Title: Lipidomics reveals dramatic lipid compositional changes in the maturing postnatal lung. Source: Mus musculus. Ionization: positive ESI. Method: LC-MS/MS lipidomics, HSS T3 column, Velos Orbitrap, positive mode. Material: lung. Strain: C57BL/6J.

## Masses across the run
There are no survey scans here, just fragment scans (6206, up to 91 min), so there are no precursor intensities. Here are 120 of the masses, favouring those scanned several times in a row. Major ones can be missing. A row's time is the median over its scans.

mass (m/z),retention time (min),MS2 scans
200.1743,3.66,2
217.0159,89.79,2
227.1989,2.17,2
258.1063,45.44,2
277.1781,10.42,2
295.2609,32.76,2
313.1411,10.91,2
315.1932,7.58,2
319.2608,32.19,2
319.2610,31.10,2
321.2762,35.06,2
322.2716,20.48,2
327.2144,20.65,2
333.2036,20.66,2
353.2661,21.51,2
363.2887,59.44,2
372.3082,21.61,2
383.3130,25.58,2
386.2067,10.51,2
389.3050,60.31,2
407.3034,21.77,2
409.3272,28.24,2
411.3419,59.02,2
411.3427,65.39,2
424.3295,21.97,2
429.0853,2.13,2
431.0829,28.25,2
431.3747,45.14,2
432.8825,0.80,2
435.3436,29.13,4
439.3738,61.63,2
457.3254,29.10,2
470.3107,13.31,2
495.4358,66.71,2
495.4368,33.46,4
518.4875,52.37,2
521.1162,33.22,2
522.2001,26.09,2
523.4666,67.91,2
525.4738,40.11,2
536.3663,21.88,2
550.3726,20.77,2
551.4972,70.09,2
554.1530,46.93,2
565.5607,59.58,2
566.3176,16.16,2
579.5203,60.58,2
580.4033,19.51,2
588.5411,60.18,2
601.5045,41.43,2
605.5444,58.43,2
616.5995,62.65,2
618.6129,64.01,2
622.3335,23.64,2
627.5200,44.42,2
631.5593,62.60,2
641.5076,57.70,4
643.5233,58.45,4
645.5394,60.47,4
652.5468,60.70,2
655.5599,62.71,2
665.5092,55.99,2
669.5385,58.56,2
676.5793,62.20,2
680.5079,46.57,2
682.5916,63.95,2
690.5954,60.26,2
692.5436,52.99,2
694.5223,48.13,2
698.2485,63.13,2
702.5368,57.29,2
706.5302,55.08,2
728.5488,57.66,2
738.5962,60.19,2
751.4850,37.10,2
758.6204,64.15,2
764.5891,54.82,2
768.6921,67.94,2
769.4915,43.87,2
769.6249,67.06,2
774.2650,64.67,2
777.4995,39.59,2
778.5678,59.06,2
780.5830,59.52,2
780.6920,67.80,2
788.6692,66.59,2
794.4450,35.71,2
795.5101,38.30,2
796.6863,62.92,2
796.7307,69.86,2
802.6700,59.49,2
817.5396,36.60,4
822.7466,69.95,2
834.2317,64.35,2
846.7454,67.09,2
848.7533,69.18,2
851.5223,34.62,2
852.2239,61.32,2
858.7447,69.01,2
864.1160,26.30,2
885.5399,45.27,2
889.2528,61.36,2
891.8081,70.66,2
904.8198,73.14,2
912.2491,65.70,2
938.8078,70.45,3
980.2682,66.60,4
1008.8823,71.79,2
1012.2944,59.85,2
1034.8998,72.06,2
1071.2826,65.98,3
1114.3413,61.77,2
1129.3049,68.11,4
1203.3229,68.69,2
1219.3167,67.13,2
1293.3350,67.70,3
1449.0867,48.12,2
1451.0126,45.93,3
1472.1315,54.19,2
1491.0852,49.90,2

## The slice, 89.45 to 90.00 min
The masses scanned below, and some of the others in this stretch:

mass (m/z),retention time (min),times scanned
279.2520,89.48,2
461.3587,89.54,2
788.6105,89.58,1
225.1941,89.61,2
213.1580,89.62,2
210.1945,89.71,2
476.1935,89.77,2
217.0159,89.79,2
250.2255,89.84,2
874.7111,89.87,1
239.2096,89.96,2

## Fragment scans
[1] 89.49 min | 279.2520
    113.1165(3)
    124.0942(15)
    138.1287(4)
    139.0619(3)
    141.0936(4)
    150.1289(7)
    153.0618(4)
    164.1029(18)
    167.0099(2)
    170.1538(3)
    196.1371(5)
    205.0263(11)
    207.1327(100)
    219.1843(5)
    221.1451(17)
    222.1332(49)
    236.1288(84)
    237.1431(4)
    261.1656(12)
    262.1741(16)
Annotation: Tentative composition C16H31N4+. A better scan would help confirm this. Much of the strong signal is not assigned to this ion.

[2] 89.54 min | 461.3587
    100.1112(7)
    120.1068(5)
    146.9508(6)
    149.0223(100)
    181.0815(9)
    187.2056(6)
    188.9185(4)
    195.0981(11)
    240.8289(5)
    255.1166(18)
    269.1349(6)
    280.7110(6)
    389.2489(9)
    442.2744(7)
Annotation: Likely formula C29H48O4 ([M+H]+, ion C29H49O4+). Class: Benzene and substituted derivatives.
Fragment ions: 187.2056: C12H27O+; 149.0223: C8H5O3+
Ranked candidates for C29H48O4 [M+H]+: 1-O-decyl 2-O-undecyl benzene-1,2-dicarboxylate, CCCCCCCCCCCOC(=O)c1ccccc1C(=O)OCCCCCCCCCC (0.20); 2-henicosoxycarbonylbenzoic acid, CCCCCCCCCCCCCCCCCCCCCOC(=O)c1ccccc1C(=O)O (0.07); not listed (0.73)

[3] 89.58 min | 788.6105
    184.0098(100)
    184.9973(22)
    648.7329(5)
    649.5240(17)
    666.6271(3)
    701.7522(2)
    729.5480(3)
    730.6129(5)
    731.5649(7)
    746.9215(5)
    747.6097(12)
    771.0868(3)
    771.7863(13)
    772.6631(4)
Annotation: Tentative composition C44H87NO8P+.

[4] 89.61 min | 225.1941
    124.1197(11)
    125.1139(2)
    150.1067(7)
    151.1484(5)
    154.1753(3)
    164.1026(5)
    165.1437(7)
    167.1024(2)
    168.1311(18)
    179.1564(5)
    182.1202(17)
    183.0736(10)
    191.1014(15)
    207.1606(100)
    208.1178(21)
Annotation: Tentative composition C13H25N2O+.
Fragment ions: 207.1606: C13H21NO+•

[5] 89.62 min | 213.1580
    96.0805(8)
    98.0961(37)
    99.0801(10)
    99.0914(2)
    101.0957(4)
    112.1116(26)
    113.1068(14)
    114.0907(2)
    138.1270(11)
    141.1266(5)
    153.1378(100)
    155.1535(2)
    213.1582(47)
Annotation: Likely formula C11H20N2O2 ([M+H]+, ion C11H21N2O2+).
Fragment ions: 213.1582: precursor; 153.1378: C9H17N2+ (loss of C2H4O2); 141.1266: C9H17O+ (loss of C2H4N2O); 138.1270: C9H16N+ (loss of C2H5NO2); 113.1068: C6H13N2+ (loss of C5H8O2); 112.1116: C7H14N+ (loss of C4H7NO2); 101.0957: C6H13O+ (loss of C5H8N2O); 99.0801: C6H11O+ (loss of C5H10N2O); 98.0961: C6H12N+ (loss of C5H9NO2); 96.0805: C6H10N+ (loss of C5H11NO2)

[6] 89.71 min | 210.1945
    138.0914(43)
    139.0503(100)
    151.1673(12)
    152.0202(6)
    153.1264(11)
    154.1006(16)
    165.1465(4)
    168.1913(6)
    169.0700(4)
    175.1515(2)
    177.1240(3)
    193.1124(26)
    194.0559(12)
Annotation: Ion formula C12H24N3+; adduct and structure open. A better scan would help confirm this. Much of the strong signal is not assigned to this ion.

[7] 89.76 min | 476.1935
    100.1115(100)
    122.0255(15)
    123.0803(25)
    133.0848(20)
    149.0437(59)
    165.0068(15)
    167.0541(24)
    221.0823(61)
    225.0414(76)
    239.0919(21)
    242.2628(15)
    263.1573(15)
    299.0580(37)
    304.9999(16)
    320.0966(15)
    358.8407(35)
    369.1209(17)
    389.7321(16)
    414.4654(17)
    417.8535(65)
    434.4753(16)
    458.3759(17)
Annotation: Reads as siloxane background ion.

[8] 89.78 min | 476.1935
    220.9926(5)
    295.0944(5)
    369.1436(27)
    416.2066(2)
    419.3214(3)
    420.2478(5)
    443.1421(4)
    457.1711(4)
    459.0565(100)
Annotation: Reads as siloxane background ion. A better scan would help confirm this.

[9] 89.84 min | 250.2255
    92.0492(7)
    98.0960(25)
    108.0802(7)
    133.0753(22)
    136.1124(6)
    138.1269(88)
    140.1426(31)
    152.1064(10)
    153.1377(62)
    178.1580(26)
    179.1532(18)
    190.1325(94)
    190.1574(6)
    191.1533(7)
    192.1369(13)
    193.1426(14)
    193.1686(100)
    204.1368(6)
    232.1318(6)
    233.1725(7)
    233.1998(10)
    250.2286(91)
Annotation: Low-mass fragments fit 153.1377 C9H17N2+, 140.1426 C9H18N+, 138.1269 C9H16N+, 108.0802 C7H10N+, 98.0960 C6H12N+. Formula: undetermined. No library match.

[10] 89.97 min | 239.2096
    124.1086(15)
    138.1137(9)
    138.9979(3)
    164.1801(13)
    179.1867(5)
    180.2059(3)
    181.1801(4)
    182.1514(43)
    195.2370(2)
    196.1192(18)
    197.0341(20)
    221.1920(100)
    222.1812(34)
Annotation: Ion formula C14H27N2O+; adduct and structure open. A better scan would help confirm this. Much of the strong signal is not assigned to this ion.

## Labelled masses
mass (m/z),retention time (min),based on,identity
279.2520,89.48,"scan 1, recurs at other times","tentatively C16H31N4+ (the spectrum may be mixed) (perhaps background, or a peak's tail)"
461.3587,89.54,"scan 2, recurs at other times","probably C29H48O4 [M+H]+ (perhaps background, or a peak's tail)"
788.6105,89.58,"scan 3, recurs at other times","tentatively C44H87NO8P+ (perhaps background, or a peak's tail)"
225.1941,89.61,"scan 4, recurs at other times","tentatively C13H25N2O+ (perhaps background, or a peak's tail)"
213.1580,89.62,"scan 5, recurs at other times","probably C11H20N2O2 [M+H]+ (perhaps background, or a peak's tail)"
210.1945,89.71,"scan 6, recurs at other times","probably C12H24N3+ (the spectrum may be mixed) (perhaps background, or a peak's tail)"
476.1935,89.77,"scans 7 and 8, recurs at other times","probably a siloxane background ion (perhaps background, or a peak's tail)"
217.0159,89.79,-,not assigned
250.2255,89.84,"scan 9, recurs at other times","not assigned (perhaps background, or a peak's tail)"
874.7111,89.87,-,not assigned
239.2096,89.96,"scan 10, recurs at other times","probably C14H27N2O+ (the spectrum may be mixed) (perhaps background, or a peak's tail)"